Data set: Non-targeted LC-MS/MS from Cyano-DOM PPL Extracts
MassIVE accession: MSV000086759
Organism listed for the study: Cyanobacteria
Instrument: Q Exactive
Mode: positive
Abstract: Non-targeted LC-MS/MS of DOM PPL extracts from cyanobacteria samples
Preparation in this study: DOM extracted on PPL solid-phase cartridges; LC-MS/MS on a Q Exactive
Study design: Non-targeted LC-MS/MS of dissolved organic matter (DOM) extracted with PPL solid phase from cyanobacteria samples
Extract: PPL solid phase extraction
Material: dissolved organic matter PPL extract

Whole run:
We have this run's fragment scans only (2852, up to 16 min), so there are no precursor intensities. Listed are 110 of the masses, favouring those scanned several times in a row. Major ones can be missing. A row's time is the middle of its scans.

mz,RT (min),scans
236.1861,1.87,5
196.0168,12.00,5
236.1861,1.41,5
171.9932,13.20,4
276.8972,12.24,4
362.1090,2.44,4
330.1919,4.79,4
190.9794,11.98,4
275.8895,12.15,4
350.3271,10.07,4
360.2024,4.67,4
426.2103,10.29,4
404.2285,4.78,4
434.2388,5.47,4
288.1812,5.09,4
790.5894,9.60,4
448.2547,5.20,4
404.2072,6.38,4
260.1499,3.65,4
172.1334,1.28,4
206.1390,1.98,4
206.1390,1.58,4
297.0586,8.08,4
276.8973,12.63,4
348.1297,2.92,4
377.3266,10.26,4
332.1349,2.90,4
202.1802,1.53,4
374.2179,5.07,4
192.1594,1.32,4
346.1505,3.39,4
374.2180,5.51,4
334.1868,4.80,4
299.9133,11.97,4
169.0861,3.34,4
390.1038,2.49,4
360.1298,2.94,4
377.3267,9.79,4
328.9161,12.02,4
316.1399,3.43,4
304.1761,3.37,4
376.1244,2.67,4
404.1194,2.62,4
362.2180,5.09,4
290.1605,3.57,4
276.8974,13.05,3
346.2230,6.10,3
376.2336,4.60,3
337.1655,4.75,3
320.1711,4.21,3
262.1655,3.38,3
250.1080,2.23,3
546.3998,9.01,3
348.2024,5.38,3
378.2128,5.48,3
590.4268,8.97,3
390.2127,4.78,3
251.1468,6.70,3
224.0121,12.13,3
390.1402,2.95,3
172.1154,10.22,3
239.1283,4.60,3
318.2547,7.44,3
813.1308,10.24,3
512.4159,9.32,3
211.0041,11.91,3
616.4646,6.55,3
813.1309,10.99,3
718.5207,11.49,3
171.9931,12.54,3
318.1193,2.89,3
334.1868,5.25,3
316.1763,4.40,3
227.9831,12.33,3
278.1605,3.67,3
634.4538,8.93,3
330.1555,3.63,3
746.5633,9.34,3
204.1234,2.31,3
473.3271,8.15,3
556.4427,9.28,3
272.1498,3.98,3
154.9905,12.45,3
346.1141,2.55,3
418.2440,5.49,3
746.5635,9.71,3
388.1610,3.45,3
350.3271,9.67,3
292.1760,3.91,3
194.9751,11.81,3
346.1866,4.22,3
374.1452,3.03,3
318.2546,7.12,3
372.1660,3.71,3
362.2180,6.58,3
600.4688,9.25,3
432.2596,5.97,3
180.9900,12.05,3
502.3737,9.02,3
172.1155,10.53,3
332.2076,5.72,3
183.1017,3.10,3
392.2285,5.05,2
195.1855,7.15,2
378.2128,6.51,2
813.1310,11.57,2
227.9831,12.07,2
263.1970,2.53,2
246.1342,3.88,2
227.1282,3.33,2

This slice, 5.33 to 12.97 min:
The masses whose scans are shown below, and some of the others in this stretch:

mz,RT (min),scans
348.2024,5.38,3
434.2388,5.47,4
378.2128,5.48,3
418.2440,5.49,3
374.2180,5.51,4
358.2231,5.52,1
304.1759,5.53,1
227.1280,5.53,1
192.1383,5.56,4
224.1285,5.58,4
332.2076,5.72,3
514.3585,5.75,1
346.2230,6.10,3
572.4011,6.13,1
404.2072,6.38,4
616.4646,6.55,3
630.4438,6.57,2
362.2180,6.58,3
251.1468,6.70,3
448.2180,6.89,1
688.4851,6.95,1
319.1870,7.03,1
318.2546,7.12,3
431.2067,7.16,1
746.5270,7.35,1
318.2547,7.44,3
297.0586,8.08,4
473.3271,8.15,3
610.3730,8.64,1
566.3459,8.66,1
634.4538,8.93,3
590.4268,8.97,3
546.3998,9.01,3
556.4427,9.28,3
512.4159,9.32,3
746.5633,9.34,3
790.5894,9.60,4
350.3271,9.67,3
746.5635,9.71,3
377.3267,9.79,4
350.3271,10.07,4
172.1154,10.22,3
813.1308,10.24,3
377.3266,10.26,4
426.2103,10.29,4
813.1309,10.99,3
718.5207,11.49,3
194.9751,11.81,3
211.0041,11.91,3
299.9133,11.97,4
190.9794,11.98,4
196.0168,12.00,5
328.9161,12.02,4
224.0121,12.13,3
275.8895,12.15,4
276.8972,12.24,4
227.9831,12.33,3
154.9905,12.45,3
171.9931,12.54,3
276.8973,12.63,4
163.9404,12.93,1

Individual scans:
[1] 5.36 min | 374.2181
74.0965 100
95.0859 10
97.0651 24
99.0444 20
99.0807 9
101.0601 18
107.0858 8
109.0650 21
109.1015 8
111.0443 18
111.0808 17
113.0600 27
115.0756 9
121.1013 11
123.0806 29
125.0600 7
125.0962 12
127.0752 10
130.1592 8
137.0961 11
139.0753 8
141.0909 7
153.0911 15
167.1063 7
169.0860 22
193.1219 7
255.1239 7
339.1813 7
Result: Ion formula C18H32NO7+; adduct and structure open.
Peak assignments: 339.1813: C18H27O6+ (H2O + NH3 lost) | 255.1239: C13H19O5+ | 193.1219: C12H17O2+ | 169.0860: C9H13O3+ | 167.1063: C10H15O2+ | 153.0911: C9H13O2+ | 141.0909: C8H13O2+ | 139.0753: C8H11O2+ | 137.0961: C9H13O+ | 127.0752: C7H11O2+ | 125.0962: C8H13O+ | 125.0600: C7H9O2+ | 123.0806: C8H11O+ | 121.1013: C9H13+ | 115.0756: C6H11O2+ | 113.0600: C6H9O2+ | 111.0808: C7H11O+ | 111.0443: C6H7O2+ | 109.1015: C8H13+ | 109.0650: C7H9O+ | 107.0858: C8H11+ | 101.0601: C5H9O2+ | 99.0807: C6H11O+ | 99.0444: C5H7O2+ | 97.0651: C6H9O+ | 95.0859: C7H11+

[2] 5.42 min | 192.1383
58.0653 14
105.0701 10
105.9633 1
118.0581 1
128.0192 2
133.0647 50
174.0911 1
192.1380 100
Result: Ion formula C12H18NO+; adduct and structure open.
Peak assignments: 192.1380: C12H18NO+ precursor | 133.0647: C9H9O+ (C3H9N lost) | 105.0701: C8H9+ (C4H9NO lost) | 58.0653: C3H8N+

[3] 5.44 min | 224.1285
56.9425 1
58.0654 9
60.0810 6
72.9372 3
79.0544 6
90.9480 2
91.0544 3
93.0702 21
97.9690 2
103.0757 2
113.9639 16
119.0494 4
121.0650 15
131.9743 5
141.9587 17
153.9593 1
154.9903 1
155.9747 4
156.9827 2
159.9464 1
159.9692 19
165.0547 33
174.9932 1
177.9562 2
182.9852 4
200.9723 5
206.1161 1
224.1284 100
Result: Ion formula C12H18NO3+; adduct and structure open.
Peak assignments: 224.1284: C12H18NO3+ precursor | 165.0547: C9H9O3+ (C3H9N lost) | 121.0650: C8H9O+ | 119.0494: C8H7O+ | 103.0757: C5H11O2+ | 93.0702: C7H9+ | 91.0544: C7H7+ | 79.0544: C6H7+ | 60.0810: C3H10N+ | 58.0654: C3H8N+

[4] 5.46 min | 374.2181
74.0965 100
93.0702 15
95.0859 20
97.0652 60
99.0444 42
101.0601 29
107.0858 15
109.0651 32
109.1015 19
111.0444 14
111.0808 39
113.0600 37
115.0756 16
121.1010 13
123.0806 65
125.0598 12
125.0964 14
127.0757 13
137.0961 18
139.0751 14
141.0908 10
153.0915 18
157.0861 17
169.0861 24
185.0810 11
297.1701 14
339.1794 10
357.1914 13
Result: Ion formula C18H32NO7+; adduct and structure open.
Peak assignments: 357.1914: C18H29O7+ (NH3 lost) | 339.1794: C18H27O6+ (H2O + NH3 lost) | 297.1701: C16H25O5+ (C2H7NO2 lost) | 185.0810: C9H13O4+ | 169.0861: C9H13O3+ | 157.0861: C8H13O3+ | 153.0915: C9H13O2+ | 141.0908: C8H13O2+ | 139.0751: C8H11O2+ | 137.0961: C9H13O+ | 127.0757: C7H11O2+ | 125.0964: C8H13O+ | 125.0598: C7H9O2+ | 123.0806: C8H11O+ | 121.1010: C9H13+ | 115.0756: C6H11O2+ | 113.0600: C6H9O2+ | 111.0808: C7H11O+ | 111.0444: C6H7O2+ | 109.1015: C8H13+ | 109.0651: C7H9O+ | 107.0858: C8H11+ | 101.0601: C5H9O2+ | 99.0444: C5H7O2+ | 97.0652: C6H9O+ | 95.0859: C7H11+ | 93.0702: C7H9+

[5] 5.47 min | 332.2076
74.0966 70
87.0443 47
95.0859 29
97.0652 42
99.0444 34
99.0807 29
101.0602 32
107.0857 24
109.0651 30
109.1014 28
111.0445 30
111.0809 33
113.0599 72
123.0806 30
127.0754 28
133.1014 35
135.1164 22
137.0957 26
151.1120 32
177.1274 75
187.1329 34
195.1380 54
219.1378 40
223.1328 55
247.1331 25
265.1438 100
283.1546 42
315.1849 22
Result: Ion formula C16H30NO6+; adduct and structure open.
Peak assignments: 283.1546: C15H23O5+ | 265.1438: C15H21O4+ | 247.1331: C15H19O3+ | 223.1328: C13H19O3+ | 219.1378: C14H19O2+ | 195.1380: C12H19O2+ | 187.1329: C10H19O3+ | 177.1274: C12H17O+ | 151.1120: C10H15O+ | 137.0957: C9H13O+ | 135.1164: C10H15+ | 133.1014: C10H13+ | 127.0754: C7H11O2+ | 123.0806: C8H11O+ | 113.0599: C6H9O2+ | 111.0809: C7H11O+ | 111.0445: C6H7O2+ | 109.1014: C8H13+ | 109.0651: C7H9O+ | 107.0857: C8H11+ | 101.0602: C5H9O2+ | 99.0807: C6H11O+ | 99.0444: C5H7O2+ | 97.0652: C6H9O+ | 95.0859: C7H11+ | 87.0443: C4H7O2+

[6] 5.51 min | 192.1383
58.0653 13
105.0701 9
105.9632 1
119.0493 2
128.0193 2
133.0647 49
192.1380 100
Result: Ion formula C12H18NO+; adduct and structure open.
Peak assignments: 192.1380: C12H18NO+ precursor | 133.0647: C9H9O+ (C3H9N lost) | 119.0493: C8H7O+ (C4H11N lost) | 105.0701: C8H9+ (C4H9NO lost) | 58.0653: C3H8N+

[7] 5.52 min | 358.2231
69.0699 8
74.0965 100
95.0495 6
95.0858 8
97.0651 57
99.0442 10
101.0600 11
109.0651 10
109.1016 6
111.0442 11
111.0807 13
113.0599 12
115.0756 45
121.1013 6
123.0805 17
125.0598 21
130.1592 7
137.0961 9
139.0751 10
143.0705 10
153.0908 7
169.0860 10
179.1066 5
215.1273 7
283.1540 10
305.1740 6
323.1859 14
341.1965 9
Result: Ion formula C18H32NO6+; adduct and structure open.
Peak assignments: 341.1965: C18H29O6+ (NH3 lost) | 323.1859: C18H27O5+ (H2O + NH3 lost) | 305.1740: C18H25O4+ (2 H2O + NH3 lost) | 283.1540: C15H23O5+ (C3H9NO lost) | 215.1273: C11H19O4+ | 179.1066: C11H15O2+ | 169.0860: C9H13O3+ | 153.0908: C9H13O2+ | 143.0705: C7H11O3+ | 139.0751: C8H11O2+ | 137.0961: C9H13O+ | 125.0598: C7H9O2+ | 123.0805: C8H11O+ | 121.1013: C9H13+ | 115.0756: C6H11O2+ | 113.0599: C6H9O2+ | 111.0807: C7H11O+ | 111.0442: C6H7O2+ | 109.1016: C8H13+ | 109.0651: C7H9O+ | 101.0600: C5H9O2+ | 99.0442: C5H7O2+ | 97.0651: C6H9O+ | 95.0858: C7H11+ | 95.0495: C6H7O+ | 69.0699: C5H9+

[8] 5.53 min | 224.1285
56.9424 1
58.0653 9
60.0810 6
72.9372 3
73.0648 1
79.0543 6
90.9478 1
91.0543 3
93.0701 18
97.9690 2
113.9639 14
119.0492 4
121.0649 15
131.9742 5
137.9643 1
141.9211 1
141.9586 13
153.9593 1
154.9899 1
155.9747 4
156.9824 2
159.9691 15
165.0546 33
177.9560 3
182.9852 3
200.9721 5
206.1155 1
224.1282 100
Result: Ion formula C12H18NO3+; adduct and structure open.
Peak assignments: 224.1282: C12H18NO3+ precursor | 165.0546: C9H9O3+ (C3H9N lost) | 121.0649: C8H9O+ | 119.0492: C8H7O+ | 93.0701: C7H9+ | 91.0543: C7H7+ | 79.0543: C6H7+ | 60.0810: C3H10N+ | 58.0653: C3H8N+

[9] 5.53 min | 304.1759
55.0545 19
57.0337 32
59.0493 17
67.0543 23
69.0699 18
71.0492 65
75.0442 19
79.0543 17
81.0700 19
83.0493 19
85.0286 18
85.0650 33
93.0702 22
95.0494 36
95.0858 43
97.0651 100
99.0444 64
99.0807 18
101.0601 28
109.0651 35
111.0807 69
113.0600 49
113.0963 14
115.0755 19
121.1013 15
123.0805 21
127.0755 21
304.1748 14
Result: Ion formula C14H26NO6+; adduct and structure open.
Peak assignments: 304.1748: C14H26NO6+ precursor | 127.0755: C7H11O2+ | 123.0805: C8H11O+ | 121.1013: C9H13+ | 115.0755: C6H11O2+ | 113.0963: C7H13O+ | 113.0600: C6H9O2+ | 111.0807: C7H11O+ | 109.0651: C7H9O+ | 101.0601: C5H9O2+ | 99.0807: C6H11O+ | 99.0444: C5H7O2+ | 97.0651: C6H9O+ | 95.0858: C7H11+ | 95.0494: C6H7O+ | 93.0702: C7H9+ | 85.0650: C5H9O+ | 85.0286: C4H5O2+ | 83.0493: C5H7O+ | 81.0700: C6H9+ | 79.0543: C6H7+ | 75.0442: C3H7O2+ | 71.0492: C4H7O+ | 69.0699: C5H9+ | 67.0543: C5H7+ | 59.0493: C3H7O+ | 57.0337: C3H5O+ | 55.0545: C4H7+

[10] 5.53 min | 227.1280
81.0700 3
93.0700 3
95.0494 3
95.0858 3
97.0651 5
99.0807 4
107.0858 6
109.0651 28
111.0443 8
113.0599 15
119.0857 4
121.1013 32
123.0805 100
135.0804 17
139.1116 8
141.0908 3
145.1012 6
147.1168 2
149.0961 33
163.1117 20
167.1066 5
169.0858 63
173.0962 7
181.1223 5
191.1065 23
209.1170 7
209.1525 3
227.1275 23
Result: Ion formula C12H19O4+; adduct and structure open.
Peak assignments: 227.1275: C12H19O4+ precursor | 209.1170: C12H17O3+ (H2O lost) | 191.1065: C12H15O2+ (2 H2O lost) | 181.1223: C11H17O2+ (CH2O2 lost) | 173.0962: C12H13O+ (3 H2O lost) | 169.0858: C9H13O3+ (C3H6O lost) | 167.1066: C10H15O2+ (C2H4O2 lost) | 163.1117: C11H15O+ (CH2O2 + H2O lost) | 149.0961: C10H13O+ (C2H6O3 lost) | 145.1012: C11H13+ | 139.1116: C9H15O+ (C3H4O3 lost) | 135.0804: C9H11O+ (C3H8O3 lost) | 123.0805: C8H11O+ | 121.1013: C9H13+ | 119.0857: C9H11+ | 113.0599: C6H9O2+ | 111.0443: C6H7O2+ | 109.0651: C7H9O+ | 107.0858: C8H11+ | 97.0651: C6H9O+

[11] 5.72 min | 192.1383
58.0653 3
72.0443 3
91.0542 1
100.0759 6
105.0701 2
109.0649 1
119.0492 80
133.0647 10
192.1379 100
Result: Neutral formula C12H17NO ([M+H]+); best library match DEET, SMILES CCN(CC)C(=O)c1cccc(C)c1. Class: Benzenoids / Benzene and substituted derivatives.
Peak assignments: 192.1379: C12H18NO+ precursor | 133.0647: C9H9O+ (C3H9N lost) | 119.0492: C8H7O+ (*C(=O)c1cccc(C)c1) | 109.0649: C7H9O+ (C5H9N lost) | 105.0701: C8H9+ (C4H9NO lost) | 100.0759: C5H10NO+ (*C(=O)N(CC)CC) | 91.0542: C7H7+ (*c1cccc(C)c1) | 72.0443: C3H6NO+

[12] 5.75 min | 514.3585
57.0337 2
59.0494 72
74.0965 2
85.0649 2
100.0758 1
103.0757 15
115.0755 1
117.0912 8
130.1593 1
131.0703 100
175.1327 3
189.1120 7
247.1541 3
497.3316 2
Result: Likely formula C24H48O10 ([M+NH4]+, ion C24H52NO10+).
Possible structures for C24H48O10 [M+NH4]+ (probability): CC(O)COC(C)COC(C)COC(C)COC(C)COC(C)COC(C)COC(C)C(=O)O (in silico): 0.16 | CC(O)COC(C)COC(C)COC(C)C(=O)OC(C)COC(C)COC(C)COC(C)CO: 0.08 | CC(O)COC(C)COC(C)COC(C)COC(C)COC(C)COC(C)COCCC(=O)O: 0.04 | not listed: 0.72
Peak assignments: 189.1120: C9H17O4+ | 131.0703: C6H11O3+ | 117.0912: C6H13O2+ | 103.0757: C5H11O2+ | 59.0494: C3H7O+

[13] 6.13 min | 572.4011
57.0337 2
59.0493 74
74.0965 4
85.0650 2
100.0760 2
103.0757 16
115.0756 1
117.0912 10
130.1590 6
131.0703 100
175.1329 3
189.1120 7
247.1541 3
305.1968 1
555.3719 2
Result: Likely formula C27H54O11 ([M+NH4]+, ion C27H58NO11+).
Possible structures for C27H54O11 [M+NH4]+ (probability): CC(O)COC(C)COC(C)COC(C)COC(C)COC(C)COC(C)COC(C)COC(C)C(=O)O (in silico): 0.10 | CC(O)COC(C)COC(C)COC(C)C(=O)OC(C)COC(C)COC(C)COC(C)COC(C)CO: 0.08 | CC(O)COC(C)COC(C)COC(C)COC(C)COC(C)COC(C)COC(C)COCCC(=O)O: 0.07 | not listed: 0.75
Peak assignments: 189.1120: C9H17O4+ | 131.0703: C6H11O3+ | 117.0912: C6H13O2+ | 103.0757: C5H11O2+ | 59.0493: C3H7O+

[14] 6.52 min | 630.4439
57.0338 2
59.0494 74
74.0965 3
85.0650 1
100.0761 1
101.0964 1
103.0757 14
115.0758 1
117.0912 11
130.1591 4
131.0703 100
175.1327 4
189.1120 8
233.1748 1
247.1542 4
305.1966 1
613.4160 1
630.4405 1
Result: Likely formula C30H60O12 ([M+NH4]+, ion C30H64NO12+).
Possible structures for C30H60O12 [M+NH4]+ (probability): CC(O)COC(C)COC(C)COC(C)COC(C)COC(C)COC(C)COC(C)COC(C)COC(C)C(=O)O (in silico): 0.11 | CC(O)COC(C)COC(C)COC(C)COC(C)COC(C)COC(C)COC(C)COC(C)COCCC(=O)O: 0.04 | not listed: 0.85
Peak assignments: 630.4405: C30H64NO12+ precursor | 189.1120: C9H17O4+ | 175.1327: C9H19O3+ | 131.0703: C6H11O3+ | 117.0912: C6H13O2+ | 103.0757: C5H11O2+ | 59.0494: C3H7O+

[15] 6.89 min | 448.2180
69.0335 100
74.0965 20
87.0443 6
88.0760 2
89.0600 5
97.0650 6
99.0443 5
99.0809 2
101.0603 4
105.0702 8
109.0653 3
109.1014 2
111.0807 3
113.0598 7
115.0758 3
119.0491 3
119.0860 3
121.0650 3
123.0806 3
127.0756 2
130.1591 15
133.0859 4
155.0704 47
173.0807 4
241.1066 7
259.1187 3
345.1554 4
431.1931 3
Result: Ion formula probably C20H34NO10+.
Peak assignments: 345.1554: C16H25O8+ | 241.1066: C12H17O5+ | 173.0807: C8H13O4+ | 155.0704: C8H11O3+ | 130.1591: C8H20N+ | 113.0598: C6H9O2+ | 105.0702: C8H9+ | 99.0443: C5H7O2+ | 97.0650: C6H9O+ | 89.0600: C4H9O2+ | 87.0443: C4H7O2+ | 74.0965: C4H12N+ | 69.0335: C4H5O+

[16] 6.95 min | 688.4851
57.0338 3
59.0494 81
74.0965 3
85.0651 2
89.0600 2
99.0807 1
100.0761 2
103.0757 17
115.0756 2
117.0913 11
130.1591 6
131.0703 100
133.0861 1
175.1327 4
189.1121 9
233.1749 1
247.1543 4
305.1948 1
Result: Likely formula C33H66O13 ([M+NH4]+, ion C33H70NO13+). Class: Organooxygen compounds.
Possible structures for C33H66O13 [M+NH4]+ (probability): CC(O)COC(C)COC(C)COC(C)COC(C)COC(C)COC(C)COC(C)COC(C)COC(C)COC(C)C(=O)O (in silico): 0.10 | CC(O)COC(C)COC(C)COC(C)COC(C)COC(C)COC(C)COC(C)COC(C)COC(C)COCCC(=O)O: 0.08 | not listed: 0.82
Peak assignments: 189.1121: C9H17O4+ | 175.1327: C9H19O3+ | 131.0703: C6H11O3+ | 117.0913: C6H13O2+ | 103.0757: C5H11O2+ | 59.0494: C3H7O+

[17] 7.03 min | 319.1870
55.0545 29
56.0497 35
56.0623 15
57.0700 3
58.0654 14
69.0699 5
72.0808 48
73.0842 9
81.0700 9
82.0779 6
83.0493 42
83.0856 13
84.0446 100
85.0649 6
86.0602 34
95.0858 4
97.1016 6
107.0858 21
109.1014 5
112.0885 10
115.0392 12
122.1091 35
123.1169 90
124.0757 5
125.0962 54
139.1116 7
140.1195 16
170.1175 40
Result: Ion formula probably C14H27N2O6+. This ion alone may not settle the call.
Peak assignments: 170.1175: C9H16NO2+ | 139.1116: C9H15O+ | 125.0962: C8H13O+ | 124.0757: C7H10NO+ | 123.1169: C9H15+ | 115.0392: C5H7O3+ | 109.1014: C8H13+ | 107.0858: C8H11+ | 97.1016: C7H13+ | 95.0858: C7H11+ | 86.0602: C4H8NO+ | 85.0649: C5H9O+ | 84.0446: C4H6NO+ | 83.0856: C6H11+ | 83.0493: C5H7O+ | 81.0700: C6H9+ | 72.0808: C4H10N+ | 69.0699: C5H9+ | 58.0654: C3H8N+ | 56.0497: C3H6N+ | 55.0545: C4H7+

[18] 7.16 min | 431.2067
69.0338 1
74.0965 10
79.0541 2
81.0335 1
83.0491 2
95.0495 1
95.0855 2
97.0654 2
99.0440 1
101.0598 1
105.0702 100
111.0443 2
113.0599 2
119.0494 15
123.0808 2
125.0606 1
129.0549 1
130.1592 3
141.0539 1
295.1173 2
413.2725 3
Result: Ion formula probably C24H31O7+. This ion alone may not settle the call.
Peak assignments: 119.0494: C8H7O+ | 105.0702: C8H9+

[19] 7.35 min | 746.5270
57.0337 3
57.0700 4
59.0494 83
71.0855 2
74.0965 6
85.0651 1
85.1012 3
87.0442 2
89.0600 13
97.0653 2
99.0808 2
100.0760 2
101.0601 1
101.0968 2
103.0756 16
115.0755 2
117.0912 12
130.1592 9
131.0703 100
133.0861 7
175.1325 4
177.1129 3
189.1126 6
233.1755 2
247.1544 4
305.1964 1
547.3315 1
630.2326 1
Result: Likely formula C36H72O14 ([M+NH4]+, ion C36H76NO14+). Class: Organooxygen compounds.
Possible structures for C36H72O14 [M+NH4]+ (probability): CC(O)COC(C)COC(C)COC(C)COC(C)COC(C)COC(C)COC(C)COC(C)COC(C)COC(C)COCCC(=O)O: 0.15 | not listed: 0.85
Peak assignments: 189.1126: C9H17O4+ | 175.1325: C9H19O3+ | 133.0861: C6H13O3+ | 131.0703: C6H11O3+ | 117.0912: C6H13O2+ | 103.0756: C5H11O2+ | 89.0600: C4H9O2+ | 59.0494: C3H7O+ | 57.0700: C4H9+

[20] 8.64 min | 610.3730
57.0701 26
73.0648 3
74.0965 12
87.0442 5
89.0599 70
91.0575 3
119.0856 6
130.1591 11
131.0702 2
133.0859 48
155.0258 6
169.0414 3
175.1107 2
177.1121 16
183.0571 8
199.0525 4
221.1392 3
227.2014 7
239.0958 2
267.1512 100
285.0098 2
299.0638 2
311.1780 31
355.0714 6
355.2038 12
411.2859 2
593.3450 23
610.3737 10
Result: Precursor ion composition C29H57NO10P+; no structure assigned.
Peak assignments: 610.3737: C29H57NO10P+ precursor | 593.3450: C29H54O10P+ (NH3 lost) | 311.1780: C17H28O3P+ | 227.2014: C14H27O2+ | 177.1121: C8H17O4+ | 133.0859: C6H13O3+ | 130.1591: C8H20N+ | 119.0856: C9H11+ | 89.0599: C4H9O2+ | 87.0442: C4H7O2+ | 74.0965: C4H12N+ | 57.0701: C4H9+

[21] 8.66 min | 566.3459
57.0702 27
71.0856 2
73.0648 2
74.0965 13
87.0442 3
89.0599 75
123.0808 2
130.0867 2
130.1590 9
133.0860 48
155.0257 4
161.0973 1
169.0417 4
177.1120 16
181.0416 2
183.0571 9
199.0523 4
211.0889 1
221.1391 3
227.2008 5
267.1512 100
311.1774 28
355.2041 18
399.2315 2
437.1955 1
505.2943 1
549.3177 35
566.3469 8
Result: Precursor ion composition C27H53NO9P+; no structure assigned.
Peak assignments: 566.3469: C27H53NO9P+ precursor | 549.3177: C27H50O9P+ (NH3 lost) | 311.1774: C17H28O3P+ | 227.2008: C14H27O2+ | 199.0523: C9H12O3P+ | 177.1120: C8H17O4+ | 133.0860: C6H13O3+ | 130.1590: C8H20N+ | 89.0599: C4H9O2+ | 74.0965: C4H12N+ | 57.0702: C4H9+

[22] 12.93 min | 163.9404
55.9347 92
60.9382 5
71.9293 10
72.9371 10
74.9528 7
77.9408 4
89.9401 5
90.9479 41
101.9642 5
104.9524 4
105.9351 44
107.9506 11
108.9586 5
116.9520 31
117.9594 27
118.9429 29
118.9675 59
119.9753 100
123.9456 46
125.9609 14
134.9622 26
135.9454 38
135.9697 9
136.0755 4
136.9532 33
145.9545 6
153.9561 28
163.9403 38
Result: Likely inorganic or metal-containing ion.

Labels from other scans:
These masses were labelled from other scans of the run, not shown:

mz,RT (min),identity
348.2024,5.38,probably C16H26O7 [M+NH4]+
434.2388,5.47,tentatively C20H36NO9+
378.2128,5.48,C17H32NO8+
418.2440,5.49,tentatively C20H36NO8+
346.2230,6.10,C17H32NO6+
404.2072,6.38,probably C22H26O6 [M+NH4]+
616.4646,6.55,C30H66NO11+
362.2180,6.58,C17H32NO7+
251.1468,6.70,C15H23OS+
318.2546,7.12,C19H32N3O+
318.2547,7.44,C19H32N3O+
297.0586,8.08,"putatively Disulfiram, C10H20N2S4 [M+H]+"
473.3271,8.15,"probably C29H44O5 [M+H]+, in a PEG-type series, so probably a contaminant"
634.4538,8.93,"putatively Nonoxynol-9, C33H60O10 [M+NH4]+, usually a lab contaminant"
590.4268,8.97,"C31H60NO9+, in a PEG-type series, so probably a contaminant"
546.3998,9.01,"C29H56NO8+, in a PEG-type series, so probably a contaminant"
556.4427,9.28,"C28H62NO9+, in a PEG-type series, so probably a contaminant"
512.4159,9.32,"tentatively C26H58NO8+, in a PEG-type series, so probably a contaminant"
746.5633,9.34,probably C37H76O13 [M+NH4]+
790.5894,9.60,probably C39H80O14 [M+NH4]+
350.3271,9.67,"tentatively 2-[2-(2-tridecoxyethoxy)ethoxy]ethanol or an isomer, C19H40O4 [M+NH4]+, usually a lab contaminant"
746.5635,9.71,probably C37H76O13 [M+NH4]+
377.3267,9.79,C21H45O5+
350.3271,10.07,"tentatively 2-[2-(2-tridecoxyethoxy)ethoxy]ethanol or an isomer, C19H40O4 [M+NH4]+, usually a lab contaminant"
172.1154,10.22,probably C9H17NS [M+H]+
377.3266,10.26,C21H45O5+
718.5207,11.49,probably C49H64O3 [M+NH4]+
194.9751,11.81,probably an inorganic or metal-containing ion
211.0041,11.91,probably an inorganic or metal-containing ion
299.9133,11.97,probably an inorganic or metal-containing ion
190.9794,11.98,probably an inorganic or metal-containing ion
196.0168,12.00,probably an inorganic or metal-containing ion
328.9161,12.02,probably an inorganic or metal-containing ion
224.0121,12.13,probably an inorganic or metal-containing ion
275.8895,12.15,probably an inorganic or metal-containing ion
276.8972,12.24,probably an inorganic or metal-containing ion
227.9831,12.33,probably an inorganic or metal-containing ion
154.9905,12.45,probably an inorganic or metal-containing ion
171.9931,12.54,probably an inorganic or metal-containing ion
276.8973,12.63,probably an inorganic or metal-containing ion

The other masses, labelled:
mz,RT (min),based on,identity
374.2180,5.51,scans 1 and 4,C18H32NO7+
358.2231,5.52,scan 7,C18H32NO6+
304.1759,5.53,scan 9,C14H26NO6+
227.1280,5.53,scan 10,C12H19O4+
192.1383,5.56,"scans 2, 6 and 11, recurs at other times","putatively DEET, C12H17NO [M+H]+ (perhaps background, or a peak's tail)"
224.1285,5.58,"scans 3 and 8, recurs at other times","C12H18NO3+ (perhaps background, or a peak's tail)"
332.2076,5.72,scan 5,C16H30NO6+
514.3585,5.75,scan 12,probably C24H48O10 [M+NH4]+
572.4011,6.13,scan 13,probably C27H54O11 [M+NH4]+
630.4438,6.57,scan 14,probably C30H60O12 [M+NH4]+
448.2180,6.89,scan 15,tentatively C20H34NO10+
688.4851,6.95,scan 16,probably C33H66O13 [M+NH4]+
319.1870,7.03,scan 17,tentatively C14H27N2O6+
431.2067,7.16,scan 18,tentatively C24H31O7+
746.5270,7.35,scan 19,probably C36H72O14 [M+NH4]+
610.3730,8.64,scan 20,C29H57NO10P+
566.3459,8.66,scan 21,C27H53NO9P+
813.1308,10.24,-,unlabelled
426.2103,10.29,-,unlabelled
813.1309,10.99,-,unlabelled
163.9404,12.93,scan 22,probably an inorganic or metal-containing ion